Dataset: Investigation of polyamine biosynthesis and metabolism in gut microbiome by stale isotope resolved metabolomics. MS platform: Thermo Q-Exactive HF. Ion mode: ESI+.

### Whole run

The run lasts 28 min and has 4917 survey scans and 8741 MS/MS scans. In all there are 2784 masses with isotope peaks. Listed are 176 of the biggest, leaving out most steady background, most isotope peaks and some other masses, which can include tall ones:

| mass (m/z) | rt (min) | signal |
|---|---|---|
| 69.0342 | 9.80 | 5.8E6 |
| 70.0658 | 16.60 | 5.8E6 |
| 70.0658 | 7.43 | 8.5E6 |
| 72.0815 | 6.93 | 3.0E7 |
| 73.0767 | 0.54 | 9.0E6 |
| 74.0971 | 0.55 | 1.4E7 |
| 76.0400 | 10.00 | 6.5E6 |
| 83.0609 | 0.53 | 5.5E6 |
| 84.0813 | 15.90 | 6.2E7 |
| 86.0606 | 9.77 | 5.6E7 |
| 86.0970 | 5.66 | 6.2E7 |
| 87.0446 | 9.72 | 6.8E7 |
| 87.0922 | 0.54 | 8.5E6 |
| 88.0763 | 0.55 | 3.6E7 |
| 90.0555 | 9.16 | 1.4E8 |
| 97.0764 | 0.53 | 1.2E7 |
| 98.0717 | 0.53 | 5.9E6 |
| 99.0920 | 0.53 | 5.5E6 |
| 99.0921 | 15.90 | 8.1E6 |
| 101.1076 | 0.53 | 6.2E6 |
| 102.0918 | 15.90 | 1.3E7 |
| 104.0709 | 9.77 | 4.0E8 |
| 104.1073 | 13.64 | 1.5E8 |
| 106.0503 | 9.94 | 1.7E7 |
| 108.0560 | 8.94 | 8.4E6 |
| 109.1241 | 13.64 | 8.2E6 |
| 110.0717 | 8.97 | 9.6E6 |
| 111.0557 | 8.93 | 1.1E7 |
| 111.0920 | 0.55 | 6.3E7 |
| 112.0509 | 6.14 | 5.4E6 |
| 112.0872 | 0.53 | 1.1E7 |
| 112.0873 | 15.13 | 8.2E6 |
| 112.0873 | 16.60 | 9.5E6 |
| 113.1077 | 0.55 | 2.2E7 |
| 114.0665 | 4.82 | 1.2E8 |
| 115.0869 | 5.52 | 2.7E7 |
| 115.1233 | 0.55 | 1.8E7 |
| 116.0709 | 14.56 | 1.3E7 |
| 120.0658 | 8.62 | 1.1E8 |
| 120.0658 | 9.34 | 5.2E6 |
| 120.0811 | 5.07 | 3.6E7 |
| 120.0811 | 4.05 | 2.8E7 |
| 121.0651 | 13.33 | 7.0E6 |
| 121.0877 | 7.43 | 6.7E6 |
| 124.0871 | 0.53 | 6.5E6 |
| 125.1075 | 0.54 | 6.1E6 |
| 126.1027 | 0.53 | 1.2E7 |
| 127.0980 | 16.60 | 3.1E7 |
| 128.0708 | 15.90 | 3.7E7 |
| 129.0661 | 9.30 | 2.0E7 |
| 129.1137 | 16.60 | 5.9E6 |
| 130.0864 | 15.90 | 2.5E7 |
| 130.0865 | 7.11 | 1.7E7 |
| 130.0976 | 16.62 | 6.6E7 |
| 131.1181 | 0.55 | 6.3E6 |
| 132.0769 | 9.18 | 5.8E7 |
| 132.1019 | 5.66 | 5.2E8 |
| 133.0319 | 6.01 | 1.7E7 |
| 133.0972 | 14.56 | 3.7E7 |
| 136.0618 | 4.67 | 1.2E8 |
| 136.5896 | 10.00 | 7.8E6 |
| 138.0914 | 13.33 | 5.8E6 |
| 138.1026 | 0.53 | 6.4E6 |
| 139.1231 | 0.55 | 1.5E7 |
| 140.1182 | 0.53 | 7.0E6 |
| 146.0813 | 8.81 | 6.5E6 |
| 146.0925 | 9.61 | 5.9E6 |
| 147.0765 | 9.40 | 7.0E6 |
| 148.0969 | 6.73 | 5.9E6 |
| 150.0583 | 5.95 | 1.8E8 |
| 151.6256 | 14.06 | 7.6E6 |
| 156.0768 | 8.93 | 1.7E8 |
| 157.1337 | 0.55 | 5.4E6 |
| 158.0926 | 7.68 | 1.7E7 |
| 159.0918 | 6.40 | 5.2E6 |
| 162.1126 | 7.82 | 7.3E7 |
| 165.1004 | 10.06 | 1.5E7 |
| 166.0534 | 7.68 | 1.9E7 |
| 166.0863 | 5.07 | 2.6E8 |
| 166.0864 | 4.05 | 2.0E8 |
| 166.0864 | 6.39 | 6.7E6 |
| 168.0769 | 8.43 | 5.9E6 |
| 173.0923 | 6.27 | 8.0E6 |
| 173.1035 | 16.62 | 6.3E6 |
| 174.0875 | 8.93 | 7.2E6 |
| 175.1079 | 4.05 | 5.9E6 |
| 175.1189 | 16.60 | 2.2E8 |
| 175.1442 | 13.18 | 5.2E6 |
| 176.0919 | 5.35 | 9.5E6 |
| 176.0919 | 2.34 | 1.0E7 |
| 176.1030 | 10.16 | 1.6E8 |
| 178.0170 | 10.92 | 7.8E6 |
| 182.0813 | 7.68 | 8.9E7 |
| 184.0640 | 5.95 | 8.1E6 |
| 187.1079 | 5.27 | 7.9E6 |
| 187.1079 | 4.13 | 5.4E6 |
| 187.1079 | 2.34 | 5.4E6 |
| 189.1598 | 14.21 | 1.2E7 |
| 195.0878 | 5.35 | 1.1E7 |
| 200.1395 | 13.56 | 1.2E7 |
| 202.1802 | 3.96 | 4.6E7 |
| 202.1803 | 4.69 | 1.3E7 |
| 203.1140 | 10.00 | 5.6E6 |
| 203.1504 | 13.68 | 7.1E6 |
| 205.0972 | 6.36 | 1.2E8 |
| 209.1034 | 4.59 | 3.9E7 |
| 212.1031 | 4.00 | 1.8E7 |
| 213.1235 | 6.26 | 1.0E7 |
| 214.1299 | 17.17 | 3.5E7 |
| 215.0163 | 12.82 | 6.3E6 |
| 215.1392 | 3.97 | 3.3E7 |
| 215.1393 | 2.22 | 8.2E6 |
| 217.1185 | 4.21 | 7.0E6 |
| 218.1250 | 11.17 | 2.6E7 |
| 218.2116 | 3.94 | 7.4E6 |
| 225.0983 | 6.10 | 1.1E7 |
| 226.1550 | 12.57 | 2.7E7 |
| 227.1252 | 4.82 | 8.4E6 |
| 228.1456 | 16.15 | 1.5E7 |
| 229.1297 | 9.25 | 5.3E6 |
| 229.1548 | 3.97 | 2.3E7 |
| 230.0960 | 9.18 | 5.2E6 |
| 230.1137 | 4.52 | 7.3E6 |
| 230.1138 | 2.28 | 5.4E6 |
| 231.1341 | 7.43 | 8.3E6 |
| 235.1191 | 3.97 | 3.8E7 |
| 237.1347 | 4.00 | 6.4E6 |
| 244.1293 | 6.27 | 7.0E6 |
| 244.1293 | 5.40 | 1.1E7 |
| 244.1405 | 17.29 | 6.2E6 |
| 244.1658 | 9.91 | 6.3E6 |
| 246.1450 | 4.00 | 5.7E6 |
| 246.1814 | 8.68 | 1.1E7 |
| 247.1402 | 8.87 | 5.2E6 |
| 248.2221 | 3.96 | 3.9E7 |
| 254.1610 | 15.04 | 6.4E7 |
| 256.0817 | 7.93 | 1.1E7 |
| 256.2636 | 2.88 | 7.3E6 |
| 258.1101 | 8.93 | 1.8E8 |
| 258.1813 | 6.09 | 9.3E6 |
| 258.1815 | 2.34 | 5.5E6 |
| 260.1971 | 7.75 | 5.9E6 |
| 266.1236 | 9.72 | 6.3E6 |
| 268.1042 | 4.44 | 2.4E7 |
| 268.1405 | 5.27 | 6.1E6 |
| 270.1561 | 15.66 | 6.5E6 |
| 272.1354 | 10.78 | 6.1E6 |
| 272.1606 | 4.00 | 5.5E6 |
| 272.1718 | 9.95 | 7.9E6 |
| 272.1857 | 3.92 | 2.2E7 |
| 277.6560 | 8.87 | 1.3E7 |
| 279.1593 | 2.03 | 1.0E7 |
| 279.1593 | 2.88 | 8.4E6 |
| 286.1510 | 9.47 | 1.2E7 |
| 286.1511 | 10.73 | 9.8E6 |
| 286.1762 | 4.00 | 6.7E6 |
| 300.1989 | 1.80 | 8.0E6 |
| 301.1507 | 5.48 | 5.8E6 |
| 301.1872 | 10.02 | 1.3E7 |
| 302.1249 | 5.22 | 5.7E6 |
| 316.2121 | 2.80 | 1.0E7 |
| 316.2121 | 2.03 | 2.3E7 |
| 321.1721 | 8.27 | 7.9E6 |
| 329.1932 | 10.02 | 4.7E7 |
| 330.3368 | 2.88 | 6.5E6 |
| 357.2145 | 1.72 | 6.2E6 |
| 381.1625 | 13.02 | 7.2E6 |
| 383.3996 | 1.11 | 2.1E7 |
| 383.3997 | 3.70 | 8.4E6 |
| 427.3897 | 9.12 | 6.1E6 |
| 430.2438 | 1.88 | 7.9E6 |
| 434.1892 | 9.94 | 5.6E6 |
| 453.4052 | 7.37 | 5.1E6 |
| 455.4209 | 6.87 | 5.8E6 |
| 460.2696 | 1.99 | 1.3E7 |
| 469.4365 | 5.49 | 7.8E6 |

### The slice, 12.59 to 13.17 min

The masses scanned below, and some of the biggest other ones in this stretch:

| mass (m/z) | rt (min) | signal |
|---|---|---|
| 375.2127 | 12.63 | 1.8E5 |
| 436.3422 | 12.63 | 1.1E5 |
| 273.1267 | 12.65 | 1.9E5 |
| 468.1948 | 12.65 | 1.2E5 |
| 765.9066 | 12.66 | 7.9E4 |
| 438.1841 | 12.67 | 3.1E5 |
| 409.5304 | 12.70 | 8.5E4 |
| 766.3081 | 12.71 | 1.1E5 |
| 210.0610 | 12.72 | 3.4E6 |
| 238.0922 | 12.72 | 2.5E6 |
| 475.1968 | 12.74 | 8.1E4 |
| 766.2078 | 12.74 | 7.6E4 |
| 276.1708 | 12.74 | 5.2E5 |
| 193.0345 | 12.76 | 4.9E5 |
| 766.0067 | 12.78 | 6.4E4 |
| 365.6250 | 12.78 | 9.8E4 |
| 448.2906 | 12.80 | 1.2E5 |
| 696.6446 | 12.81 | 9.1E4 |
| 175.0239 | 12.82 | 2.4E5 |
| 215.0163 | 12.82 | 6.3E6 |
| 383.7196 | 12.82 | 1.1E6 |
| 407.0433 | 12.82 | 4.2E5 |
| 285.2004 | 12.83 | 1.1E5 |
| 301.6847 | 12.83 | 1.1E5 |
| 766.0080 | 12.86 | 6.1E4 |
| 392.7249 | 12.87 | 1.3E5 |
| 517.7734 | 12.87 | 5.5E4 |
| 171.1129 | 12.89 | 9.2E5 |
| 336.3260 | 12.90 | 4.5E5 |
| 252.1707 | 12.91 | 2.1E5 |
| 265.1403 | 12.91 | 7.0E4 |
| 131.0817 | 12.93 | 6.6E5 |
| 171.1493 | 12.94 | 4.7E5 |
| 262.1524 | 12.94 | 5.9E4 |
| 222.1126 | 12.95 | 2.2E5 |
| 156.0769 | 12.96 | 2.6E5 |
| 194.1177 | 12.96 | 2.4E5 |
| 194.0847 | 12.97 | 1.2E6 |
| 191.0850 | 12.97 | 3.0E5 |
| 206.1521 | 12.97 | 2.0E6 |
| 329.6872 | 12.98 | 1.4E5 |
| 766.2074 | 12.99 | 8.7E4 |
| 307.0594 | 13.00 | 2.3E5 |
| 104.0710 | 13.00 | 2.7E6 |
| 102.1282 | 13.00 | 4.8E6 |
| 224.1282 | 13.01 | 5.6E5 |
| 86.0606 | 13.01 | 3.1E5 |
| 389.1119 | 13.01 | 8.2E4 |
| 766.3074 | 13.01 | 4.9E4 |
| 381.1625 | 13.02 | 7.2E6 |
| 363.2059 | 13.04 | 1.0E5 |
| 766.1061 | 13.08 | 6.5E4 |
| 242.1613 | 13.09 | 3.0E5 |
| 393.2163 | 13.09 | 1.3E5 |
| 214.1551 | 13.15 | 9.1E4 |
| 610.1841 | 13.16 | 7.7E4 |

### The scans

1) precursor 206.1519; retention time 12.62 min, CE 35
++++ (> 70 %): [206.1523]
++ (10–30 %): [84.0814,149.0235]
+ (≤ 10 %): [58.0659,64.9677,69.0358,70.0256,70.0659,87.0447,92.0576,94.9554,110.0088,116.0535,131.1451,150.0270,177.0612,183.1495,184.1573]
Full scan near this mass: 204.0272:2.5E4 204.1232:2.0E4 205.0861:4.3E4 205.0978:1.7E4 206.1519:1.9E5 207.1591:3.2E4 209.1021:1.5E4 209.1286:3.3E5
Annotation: Fragments with one fitting formula: 87.0447 C4H7O2+, 84.0814 C5H10N+, 70.0659 C4H8N+. Possible markers: 84.0814 (lysine or pipecolate immonium), 70.0659 (proline immonium).

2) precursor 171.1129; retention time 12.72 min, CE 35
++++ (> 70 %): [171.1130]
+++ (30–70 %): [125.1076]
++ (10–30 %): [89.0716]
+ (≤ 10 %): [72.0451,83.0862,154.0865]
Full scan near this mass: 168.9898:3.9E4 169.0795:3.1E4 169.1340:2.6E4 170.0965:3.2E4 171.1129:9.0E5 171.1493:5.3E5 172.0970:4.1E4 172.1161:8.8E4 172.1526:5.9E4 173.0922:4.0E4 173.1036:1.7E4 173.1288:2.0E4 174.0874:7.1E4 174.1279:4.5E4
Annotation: Ion formula C8H15N2O2+; adduct and structure open. Confidence 0.99.
Peak formulas, by exact mass:
- 72.0451 = C3H6NO+ (C5H9NO lost)
- 83.0862 = C6H11+ (C2H4N2O2 lost)
- 89.0716 = C3H9N2O+ (C5H6O lost)
- 125.1076 = C7H13N2+ (CH2O2 lost)
- 154.0865 = C8H12NO2+ (NH3 lost)
- 171.1130 = C8H15N2O2+ precursor

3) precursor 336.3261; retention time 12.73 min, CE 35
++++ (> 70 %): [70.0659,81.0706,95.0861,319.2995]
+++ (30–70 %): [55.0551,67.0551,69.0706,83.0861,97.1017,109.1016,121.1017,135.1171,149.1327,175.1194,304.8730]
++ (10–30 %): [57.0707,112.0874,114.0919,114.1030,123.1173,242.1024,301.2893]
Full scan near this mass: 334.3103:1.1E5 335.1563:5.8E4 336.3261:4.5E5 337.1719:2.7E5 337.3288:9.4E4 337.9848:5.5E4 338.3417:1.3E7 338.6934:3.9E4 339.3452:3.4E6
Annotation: Ion formula C22H42NO+; adduct and structure open. Confidence 0.94.
Peak formulas, by exact mass:
- 55.0551 = C4H7+
- 57.0707 = C4H9+
- 67.0551 = C5H7+
- 69.0706 = C5H9+
- 70.0659 = C4H8N+
- 81.0706 = C6H9+
- 83.0861 = C6H11+
- 95.0861 = C7H11+
- 97.1017 = C7H13+
- 109.1016 = C8H13+
- 114.0919 = C6H12NO+
- 121.1017 = C9H13+
- 123.1173 = C9H15+
- 135.1171 = C10H15+
- 149.1327 = C11H17+
- 301.2893 = C22H37+ (H2O + NH3 lost)

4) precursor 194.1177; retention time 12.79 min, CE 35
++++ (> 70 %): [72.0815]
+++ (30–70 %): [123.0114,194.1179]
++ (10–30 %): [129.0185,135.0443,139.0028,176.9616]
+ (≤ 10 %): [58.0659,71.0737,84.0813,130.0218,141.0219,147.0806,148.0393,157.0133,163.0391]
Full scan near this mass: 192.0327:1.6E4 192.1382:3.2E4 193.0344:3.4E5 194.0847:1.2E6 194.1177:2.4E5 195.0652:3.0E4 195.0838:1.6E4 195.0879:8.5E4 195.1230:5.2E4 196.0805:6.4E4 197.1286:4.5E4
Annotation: Ion formula probably C11H16NO2+. The call may need more than this one scan. Confidence 0.84. The spectrum may be mixed.
Peak formulas, by exact mass:
- 58.0659 = C3H8N+
- 72.0815 = C4H10N+
- 135.0443 = C8H7O2+ (C3H9N lost)
- 147.0806 = C10H11O+ (CH5NO lost)
- 194.1179 = C11H16NO2+ precursor

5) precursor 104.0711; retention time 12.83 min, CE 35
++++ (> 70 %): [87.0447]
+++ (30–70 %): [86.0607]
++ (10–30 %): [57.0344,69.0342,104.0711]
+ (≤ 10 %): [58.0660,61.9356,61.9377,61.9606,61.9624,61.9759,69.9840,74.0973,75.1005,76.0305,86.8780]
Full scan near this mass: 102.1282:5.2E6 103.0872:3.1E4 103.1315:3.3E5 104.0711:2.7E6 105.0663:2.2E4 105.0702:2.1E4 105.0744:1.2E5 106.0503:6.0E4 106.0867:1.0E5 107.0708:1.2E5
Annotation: C4H10NO2+; most likely C4H9NO2 as [M+H]+. No structure assigned. Confidence 0.93.
Ranked candidates for C4H9NO2 [M+H]+:
- gamma-Aminobutyric acid, NCCCC(=O)O (40%)
- not listed (60%)
Peak formulas, by exact mass:
- 57.0344 = C3H5O+ (CH5NO lost)
- 58.0660 = C3H8N+ (CH2O2 lost)
- 69.0342 = C4H5O+ (H2O + NH3 lost)
- 86.0607 = C4H8NO+ (H2O lost)
- 87.0447 = C4H7O2+ (NH3 lost)
- 104.0711 = C4H10NO2+ precursor

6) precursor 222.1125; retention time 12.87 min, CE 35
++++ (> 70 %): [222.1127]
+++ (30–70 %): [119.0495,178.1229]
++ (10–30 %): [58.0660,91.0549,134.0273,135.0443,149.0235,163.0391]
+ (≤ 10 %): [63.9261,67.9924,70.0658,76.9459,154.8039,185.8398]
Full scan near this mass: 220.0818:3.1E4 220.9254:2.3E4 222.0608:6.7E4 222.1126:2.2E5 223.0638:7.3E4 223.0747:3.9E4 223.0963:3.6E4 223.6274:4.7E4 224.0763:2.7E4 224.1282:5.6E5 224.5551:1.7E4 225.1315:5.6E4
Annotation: Ion formula C12H16NO3+; adduct and structure open. Confidence 1.00.
Ranked candidates for C12H16NO3 [M]+:
- C[N+](C)(C)CC(=O)c1ccc(C(=O)O)cc1 (in silico) (9%)
- C[N+](C)(C)C(C(=O)O)C(=O)c1ccccc1 (in silico) (7%)
- not listed (84%)
Peak formulas, by exact mass:
- 58.0660 = C3H8N+
- 70.0658 = C4H8N+
- 91.0549 = C7H7+
- 119.0495 = C8H7O+
- 135.0443 = C8H7O2+ (C4H9NO lost)
- 149.0235 = C8H5O3+ (C4H11N lost)
- 163.0391 = C9H7O3+ (C3H9N lost)
- 178.1229 = C11H16NO+ (CO2 lost)
- 222.1127 = C12H16NO3+ precursor

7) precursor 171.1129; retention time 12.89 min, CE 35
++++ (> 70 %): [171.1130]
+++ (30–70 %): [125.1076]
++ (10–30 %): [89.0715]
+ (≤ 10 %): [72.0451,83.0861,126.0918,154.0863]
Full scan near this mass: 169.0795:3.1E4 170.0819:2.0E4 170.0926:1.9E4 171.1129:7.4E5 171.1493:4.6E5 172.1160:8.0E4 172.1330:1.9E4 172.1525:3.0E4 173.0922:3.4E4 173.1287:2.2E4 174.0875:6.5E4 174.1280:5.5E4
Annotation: Ion formula C8H15N2O2+; adduct and structure open. Confidence 0.99.
Peak formulas, by exact mass:
- 72.0451 = C3H6NO+ (C5H9NO lost)
- 83.0861 = C6H11+ (C2H4N2O2 lost)
- 89.0715 = C3H9N2O+ (C5H6O lost)
- 125.1076 = C7H13N2+ (CH2O2 lost)
- 126.0918 = C7H12NO+ (CH3NO lost)
- 154.0863 = C8H12NO2+ (NH3 lost)
- 171.1130 = C8H15N2O2+ precursor

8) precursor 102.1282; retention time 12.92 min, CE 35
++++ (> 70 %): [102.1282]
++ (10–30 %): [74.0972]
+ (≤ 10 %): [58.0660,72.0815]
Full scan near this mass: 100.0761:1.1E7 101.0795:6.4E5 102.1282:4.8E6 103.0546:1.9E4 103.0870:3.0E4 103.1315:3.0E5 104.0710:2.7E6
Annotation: [M+H]+ of C6H15N; best candidate, uncertain: Triethylamine, CCN(CC)CC. Confidence 0.55. Class: Organonitrogen compounds.
Ranked candidates for C6H15N [M+H]+:
- Triethylamine, CCN(CC)CC (55%)
- not listed (45%)
Peak formulas, by exact mass:
- 58.0660 = C3H8N+ (C3H8 lost)
- 72.0815 = C4H10N+ (C2H6 lost)
- 74.0972 = C4H12N+ (C2H4 lost)
- 102.1282 = C6H16N+ precursor

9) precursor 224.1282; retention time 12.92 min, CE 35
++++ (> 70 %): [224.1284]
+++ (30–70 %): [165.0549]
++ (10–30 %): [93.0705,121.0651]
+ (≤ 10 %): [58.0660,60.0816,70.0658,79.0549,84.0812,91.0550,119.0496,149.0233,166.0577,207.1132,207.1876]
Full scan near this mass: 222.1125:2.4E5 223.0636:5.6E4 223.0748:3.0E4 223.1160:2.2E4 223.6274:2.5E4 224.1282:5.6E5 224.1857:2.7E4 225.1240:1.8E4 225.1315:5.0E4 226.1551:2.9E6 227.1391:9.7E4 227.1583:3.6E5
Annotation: Ion formula C12H18NO3+; adduct and structure open. Confidence 1.00.
Ranked candidates for C12H18NO3 [M]+:
- tyrosine betaine, C[N+](C)(C)C(Cc1ccc(O)cc1)C(=O)O (10%)
- C[N+](C)(C)CC(OC(=O)O)c1ccccc1 (in silico) (5%)
- not listed (85%)
Peak formulas, by exact mass:
- 58.0660 = C3H8N+
- 60.0816 = C3H10N+
- 79.0549 = C6H7+
- 91.0550 = C7H7+
- 93.0705 = C7H9+
- 119.0496 = C8H7O+
- 121.0651 = C8H9O+
- 165.0549 = C9H9O3+ (C3H9N lost)
- 224.1284 = C12H18NO3+ precursor

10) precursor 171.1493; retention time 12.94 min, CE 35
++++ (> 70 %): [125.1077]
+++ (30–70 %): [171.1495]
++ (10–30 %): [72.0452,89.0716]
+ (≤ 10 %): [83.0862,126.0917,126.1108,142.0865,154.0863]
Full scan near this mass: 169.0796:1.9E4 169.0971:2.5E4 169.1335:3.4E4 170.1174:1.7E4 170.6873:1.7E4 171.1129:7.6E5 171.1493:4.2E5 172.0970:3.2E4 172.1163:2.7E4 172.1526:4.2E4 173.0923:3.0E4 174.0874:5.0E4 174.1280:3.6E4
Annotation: C9H19N2O+; most likely C9H18N2O as [M+H]+. No structure assigned. Confidence 0.81. The spectrum may be mixed.
Peak formulas, by exact mass:
- 72.0452 = C3H6NO+ (C6H13N lost)
- 83.0862 = C6H11+ (C3H8N2O lost)
- 89.0716 = C3H9N2O+ (C6H10 lost)
- 125.1077 = C7H13N2+ (C2H6O lost)
- 126.0917 = C7H12NO+ (C2H7N lost)
- 171.1495 = C9H19N2O+ precursor

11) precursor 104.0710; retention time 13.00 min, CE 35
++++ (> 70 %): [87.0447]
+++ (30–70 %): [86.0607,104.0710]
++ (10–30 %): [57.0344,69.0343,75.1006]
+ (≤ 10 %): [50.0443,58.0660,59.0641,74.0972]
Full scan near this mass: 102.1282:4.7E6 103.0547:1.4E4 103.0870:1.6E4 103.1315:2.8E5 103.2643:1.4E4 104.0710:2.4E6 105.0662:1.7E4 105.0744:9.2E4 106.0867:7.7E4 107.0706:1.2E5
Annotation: C4H10NO2+; most likely C4H9NO2 as [M+H]+. No structure assigned. Confidence 0.94.
Ranked candidates for C4H9NO2 [M+H]+:
- gamma-Aminobutyric acid, NCCCC(=O)O (40%)
- not listed (60%)
Peak formulas, by exact mass:
- 57.0344 = C3H5O+ (CH5NO lost)
- 58.0660 = C3H8N+ (CH2O2 lost)
- 69.0343 = C4H5O+ (H2O + NH3 lost)
- 86.0607 = C4H8NO+ (H2O lost)
- 87.0447 = C4H7O2+ (NH3 lost)
- 104.0710 = C4H10NO2+ precursor

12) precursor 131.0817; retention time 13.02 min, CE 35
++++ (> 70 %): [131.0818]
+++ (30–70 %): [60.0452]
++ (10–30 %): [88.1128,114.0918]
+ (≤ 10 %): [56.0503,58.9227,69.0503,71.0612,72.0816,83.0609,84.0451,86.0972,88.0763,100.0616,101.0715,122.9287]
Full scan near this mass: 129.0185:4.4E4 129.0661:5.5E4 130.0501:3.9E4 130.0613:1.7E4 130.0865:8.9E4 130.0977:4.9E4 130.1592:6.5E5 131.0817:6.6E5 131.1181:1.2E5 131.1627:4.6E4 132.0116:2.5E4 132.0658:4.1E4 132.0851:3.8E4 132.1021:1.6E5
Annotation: Ion formula C5H11N2O2+; adduct and structure open. Confidence 0.94.
Peak formulas, by exact mass:
- 56.0503 = C3H6N+ (C2H5NO2 lost)
- 60.0452 = C2H6NO+ (C3H5NO lost)
- 71.0612 = C3H7N2+ (C2H4O2 lost)
- 72.0816 = C4H10N+ (CHNO2 lost)
- 83.0609 = C4H7N2+ (CH4O2 lost)
- 84.0451 = C4H6NO+ (CH5NO lost)
- 88.0763 = C4H10NO+ (HNCO lost)
- 101.0715 = C4H9N2O+ (CH2O lost)
- 131.0818 = C5H11N2O2+ precursor

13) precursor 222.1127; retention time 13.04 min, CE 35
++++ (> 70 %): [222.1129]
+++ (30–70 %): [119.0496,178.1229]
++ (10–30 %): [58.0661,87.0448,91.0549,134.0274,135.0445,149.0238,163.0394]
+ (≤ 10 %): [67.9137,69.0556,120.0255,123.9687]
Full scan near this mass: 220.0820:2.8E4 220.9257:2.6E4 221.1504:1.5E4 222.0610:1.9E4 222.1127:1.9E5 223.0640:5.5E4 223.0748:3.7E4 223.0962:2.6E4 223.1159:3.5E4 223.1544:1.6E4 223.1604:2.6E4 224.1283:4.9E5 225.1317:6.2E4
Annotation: Ion formula C12H16NO3+; adduct and structure open. Confidence 1.00.
Ranked candidates for C12H16NO3 [M]+:
- C[N+](C)(C)CC(=O)c1ccc(C(=O)O)cc1 (in silico) (9%)
- C[N+](C)(C)C(C(=O)O)C(=O)c1ccccc1 (in silico) (7%)
- not listed (84%)
Peak formulas, by exact mass:
- 58.0661 = C3H8N+
- 87.0448 = C4H7O2+
- 91.0549 = C7H7+
- 119.0496 = C8H7O+
- 135.0445 = C8H7O2+ (C4H9NO lost)
- 149.0238 = C8H5O3+ (C4H11N lost)
- 163.0394 = C9H7O3+ (C3H9N lost)
- 178.1229 = C11H16NO+ (CO2 lost)
- 222.1129 = C12H16NO3+ precursor

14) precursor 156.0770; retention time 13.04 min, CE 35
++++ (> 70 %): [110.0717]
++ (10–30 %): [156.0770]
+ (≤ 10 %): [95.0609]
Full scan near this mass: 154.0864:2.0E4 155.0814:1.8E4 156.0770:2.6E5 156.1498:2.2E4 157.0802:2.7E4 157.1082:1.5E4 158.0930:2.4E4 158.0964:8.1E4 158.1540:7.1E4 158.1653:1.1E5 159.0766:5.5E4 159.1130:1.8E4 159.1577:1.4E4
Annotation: [M+H]+ of C6H9N3O2; best candidate, uncertain: histidine, NC(Cc1c[nH]cn1)C(=O)O. Confidence 0.55. Class: Carboxylic acids and derivatives.
Ranked candidates for C6H9N3O2 [M+H]+:
- histidine, NC(Cc1c[nH]cn1)C(=O)O (55%)
- not listed (45%)
Peak formulas, by exact mass:
- 95.0609 = C5H7N2+ (CH3NO2 lost)
- 110.0717 = C5H8N3+ (CH2O2 lost)
- 156.0770 = C6H10N3O2+ precursor

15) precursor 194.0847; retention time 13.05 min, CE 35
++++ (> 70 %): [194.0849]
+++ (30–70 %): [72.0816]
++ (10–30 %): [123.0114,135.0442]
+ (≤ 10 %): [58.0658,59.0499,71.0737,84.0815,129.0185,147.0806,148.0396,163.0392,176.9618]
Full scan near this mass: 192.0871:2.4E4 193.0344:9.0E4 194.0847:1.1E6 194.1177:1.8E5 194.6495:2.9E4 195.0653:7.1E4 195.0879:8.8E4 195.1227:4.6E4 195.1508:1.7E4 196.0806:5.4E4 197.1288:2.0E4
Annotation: Ion formula probably C7H16NO3S+. Confidence 0.77.
Peak formulas, by exact mass:
- 58.0658 = C3H8N+
- 59.0499 = C3H7O+
- 72.0816 = C4H10N+
- 84.0815 = C5H10N+
- 123.0114 = C3H7O3S+ (C4H9N lost)
- 194.0849 = C7H16NO3S+ precursor

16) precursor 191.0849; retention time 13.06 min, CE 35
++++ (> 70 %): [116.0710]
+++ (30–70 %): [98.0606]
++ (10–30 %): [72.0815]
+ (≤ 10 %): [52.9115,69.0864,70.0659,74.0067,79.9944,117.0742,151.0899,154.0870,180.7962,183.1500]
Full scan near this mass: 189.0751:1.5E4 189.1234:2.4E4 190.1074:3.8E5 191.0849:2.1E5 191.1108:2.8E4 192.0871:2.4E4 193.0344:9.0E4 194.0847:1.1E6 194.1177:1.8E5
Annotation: Ranked ion formulas (unconfirmed): C7H15N2O2S+ 0.76. The first would be C7H14N2O2S as [M+H]+. If C7H15N2O2S+: assigned product ions: 116.0710 C5H10NO2+, 98.0606 C5H8NO+, 74.0067 C2H4NS+, 72.0815 C4H10N+, 70.0659 C4H8N+.

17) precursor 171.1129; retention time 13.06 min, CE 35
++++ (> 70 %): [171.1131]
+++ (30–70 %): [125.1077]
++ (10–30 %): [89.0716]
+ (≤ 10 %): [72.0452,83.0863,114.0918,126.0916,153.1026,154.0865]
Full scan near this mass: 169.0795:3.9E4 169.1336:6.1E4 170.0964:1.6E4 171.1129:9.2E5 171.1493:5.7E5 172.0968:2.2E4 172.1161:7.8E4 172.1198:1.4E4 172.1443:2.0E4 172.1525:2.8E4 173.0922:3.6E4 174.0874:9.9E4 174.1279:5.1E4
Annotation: Ion formula C8H15N2O2+; adduct and structure open. Confidence 0.99.
Peak formulas, by exact mass:
- 72.0452 = C3H6NO+ (C5H9NO lost)
- 83.0863 = C6H11+ (C2H4N2O2 lost)
- 89.0716 = C3H9N2O+ (C5H6O lost)
- 125.1077 = C7H13N2+ (CH2O2 lost)
- 126.0916 = C7H12NO+ (CH3NO lost)
- 153.1026 = C8H13N2O+ (H2O lost)
- 154.0865 = C8H12NO2+ (NH3 lost)
- 171.1131 = C8H15N2O2+ precursor

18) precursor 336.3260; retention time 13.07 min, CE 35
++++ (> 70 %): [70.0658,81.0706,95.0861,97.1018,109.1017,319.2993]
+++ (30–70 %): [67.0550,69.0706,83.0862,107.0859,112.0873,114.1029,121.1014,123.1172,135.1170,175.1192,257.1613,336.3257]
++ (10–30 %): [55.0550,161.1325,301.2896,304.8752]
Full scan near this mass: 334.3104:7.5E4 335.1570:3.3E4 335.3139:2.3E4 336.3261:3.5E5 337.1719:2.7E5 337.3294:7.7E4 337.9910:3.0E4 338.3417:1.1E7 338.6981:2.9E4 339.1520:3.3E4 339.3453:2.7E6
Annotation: Ion formula C22H42NO+; adduct and structure open. Confidence 0.94.
Peak formulas, by exact mass:
- 55.0550 = C4H7+
- 67.0550 = C5H7+
- 69.0706 = C5H9+
- 70.0658 = C4H8N+
- 81.0706 = C6H9+
- 83.0862 = C6H11+
- 95.0861 = C7H11+
- 97.1018 = C7H13+
- 107.0859 = C8H11+
- 109.1017 = C8H13+
- 121.1014 = C9H13+
- 123.1172 = C9H15+
- 135.1170 = C10H15+
- 161.1325 = C12H17+
- 301.2896 = C22H37+ (H2O + NH3 lost)
- 336.3257 = C22H42NO+ precursor

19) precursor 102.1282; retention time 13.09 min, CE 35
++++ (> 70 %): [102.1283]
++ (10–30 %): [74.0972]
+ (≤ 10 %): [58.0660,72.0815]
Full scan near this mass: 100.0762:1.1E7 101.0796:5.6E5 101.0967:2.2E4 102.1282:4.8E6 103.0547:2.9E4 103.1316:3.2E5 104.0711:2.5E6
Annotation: [M+H]+ of C6H15N; best candidate, uncertain: Triethylamine, CCN(CC)CC. Confidence 0.55. Class: Organonitrogen compounds.
Ranked candidates for C6H15N [M+H]+:
- Triethylamine, CCN(CC)CC (55%)
- not listed (45%)
Peak formulas, by exact mass:
- 58.0660 = C3H8N+ (C3H8 lost)
- 72.0815 = C4H10N+ (C2H6 lost)
- 74.0972 = C4H12N+ (C2H4 lost)
- 102.1283 = C6H16N+ precursor

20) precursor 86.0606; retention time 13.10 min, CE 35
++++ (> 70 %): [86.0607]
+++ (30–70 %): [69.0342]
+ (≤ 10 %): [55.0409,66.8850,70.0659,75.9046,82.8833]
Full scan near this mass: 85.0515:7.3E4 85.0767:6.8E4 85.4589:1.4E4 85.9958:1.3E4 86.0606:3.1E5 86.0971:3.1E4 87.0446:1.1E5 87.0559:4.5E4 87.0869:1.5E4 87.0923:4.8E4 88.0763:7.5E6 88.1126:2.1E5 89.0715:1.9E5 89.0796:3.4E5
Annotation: Mass differences fit NH3 to 69.0342. Fragments with one fitting formula: 70.0659 C4H8N+, 69.0342 C4H5O+. Possible markers: 70.0659 (proline immonium).

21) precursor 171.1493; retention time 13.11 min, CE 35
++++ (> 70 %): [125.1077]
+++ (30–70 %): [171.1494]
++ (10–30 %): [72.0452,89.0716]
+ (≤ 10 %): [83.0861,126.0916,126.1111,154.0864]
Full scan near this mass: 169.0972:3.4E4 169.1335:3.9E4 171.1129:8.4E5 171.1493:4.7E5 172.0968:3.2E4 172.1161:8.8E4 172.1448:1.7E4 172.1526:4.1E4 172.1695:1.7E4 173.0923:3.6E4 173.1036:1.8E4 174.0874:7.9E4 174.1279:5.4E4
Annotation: C9H19N2O+; most likely C9H18N2O as [M+H]+. No structure assigned. Confidence 0.81. The spectrum may be mixed.
Peak formulas, by exact mass:
- 72.0452 = C3H6NO+ (C6H13N lost)
- 83.0861 = C6H11+ (C3H8N2O lost)
- 89.0716 = C3H9N2O+ (C6H10 lost)
- 125.1077 = C7H13N2+ (C2H6O lost)
- 126.0916 = C7H12NO+ (C2H7N lost)
- 171.1494 = C9H19N2O+ precursor

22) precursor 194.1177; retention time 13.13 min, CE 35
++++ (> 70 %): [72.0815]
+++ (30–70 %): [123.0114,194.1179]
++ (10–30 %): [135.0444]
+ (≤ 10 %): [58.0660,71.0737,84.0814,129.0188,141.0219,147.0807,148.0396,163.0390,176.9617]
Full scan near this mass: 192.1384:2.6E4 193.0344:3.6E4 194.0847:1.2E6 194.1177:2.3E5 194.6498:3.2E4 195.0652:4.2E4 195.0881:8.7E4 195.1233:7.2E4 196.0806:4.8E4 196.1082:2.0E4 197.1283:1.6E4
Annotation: Fragments with one fitting formula: 84.0814 C5H10N+, 72.0815 C4H10N+. The spectrum may be mixed.

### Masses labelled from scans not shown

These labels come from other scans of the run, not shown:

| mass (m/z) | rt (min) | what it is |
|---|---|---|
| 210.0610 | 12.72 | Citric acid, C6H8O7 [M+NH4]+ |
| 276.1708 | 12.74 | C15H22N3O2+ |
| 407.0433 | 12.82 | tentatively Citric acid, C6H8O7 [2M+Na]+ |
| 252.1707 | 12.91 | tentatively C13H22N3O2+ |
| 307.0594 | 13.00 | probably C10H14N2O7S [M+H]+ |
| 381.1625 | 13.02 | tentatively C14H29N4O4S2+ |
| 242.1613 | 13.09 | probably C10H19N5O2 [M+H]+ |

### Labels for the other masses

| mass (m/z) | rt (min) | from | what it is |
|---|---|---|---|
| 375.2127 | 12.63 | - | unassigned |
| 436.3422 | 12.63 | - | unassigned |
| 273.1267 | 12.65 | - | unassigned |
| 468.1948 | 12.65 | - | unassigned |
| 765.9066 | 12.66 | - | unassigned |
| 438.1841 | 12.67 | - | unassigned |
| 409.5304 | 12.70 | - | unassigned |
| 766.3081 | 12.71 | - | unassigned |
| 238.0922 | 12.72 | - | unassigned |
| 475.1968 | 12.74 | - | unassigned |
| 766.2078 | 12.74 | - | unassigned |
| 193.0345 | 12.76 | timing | probably [M+H]+ of the molecule that gives 210.0610 (Citric acid) |
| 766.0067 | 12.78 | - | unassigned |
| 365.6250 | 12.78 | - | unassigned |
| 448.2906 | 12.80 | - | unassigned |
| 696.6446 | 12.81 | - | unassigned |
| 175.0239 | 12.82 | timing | probably [M+H-H2O]+ of the molecule that gives 407.0433 (tentatively Citric acid) |
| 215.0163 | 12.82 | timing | probably [M+Na]+ of the molecule that gives 407.0433 (tentatively Citric acid) |
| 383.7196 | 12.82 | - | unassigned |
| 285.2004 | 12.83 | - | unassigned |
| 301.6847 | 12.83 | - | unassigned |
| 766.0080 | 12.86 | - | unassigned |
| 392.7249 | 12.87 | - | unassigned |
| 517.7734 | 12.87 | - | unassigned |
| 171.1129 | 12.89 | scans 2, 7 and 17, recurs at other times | C8H15N2O2+ (perhaps background, or a peak's tail) |
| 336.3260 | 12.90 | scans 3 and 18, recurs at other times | C22H42NO+ (perhaps background, or a peak's tail) |
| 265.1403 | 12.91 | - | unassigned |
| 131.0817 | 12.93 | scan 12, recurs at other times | C5H11N2O2+ (perhaps background, or a peak's tail) |
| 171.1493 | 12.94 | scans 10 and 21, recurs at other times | probably C9H18N2O [M+H]+ (the spectrum may be mixed) (perhaps background, or a peak's tail) |
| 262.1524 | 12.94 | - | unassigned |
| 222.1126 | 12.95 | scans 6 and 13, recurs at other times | C12H16NO3+ (perhaps background, or a peak's tail) |
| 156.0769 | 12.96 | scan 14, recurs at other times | tentatively histidine, C6H9N3O2 [M+H]+ (perhaps background, or a peak's tail) |
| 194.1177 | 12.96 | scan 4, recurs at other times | tentatively C11H16NO2+ (the spectrum may be mixed) (perhaps background, or a peak's tail) |
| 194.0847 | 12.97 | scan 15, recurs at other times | tentatively C7H16NO3S+ (perhaps background, or a peak's tail) |
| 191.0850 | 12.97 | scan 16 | unassigned |
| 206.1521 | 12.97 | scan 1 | unassigned |
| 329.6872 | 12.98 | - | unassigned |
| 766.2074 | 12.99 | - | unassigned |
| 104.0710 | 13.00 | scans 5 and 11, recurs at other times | probably C4H9NO2 [M+H]+ (perhaps background, or a peak's tail) |
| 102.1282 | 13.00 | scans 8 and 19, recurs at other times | tentatively Triethylamine, C6H15N [M+H]+, usually a lab contaminant (perhaps background, or a peak's tail) |
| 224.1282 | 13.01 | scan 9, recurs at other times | C12H18NO3+ (perhaps background, or a peak's tail) |
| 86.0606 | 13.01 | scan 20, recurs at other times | unassigned (perhaps background, or a peak's tail) |
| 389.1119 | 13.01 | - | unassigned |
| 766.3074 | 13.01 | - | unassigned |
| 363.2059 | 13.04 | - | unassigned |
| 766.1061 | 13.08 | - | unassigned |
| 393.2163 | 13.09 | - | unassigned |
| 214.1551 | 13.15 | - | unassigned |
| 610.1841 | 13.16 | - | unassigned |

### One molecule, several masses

- At 12.72 min, 2 masses probably come from one molecule, Citric acid (C6H8O7): 210.0610 [M+NH4]+ and 193.0345 [M+H]+.
- At 12.82 min, 3 masses probably come from one molecule, tentatively Citric acid (C6H8O7): 407.0433 [2M+Na]+, 215.0163 [M+Na]+ and 175.0239 [M+H-H2O]+.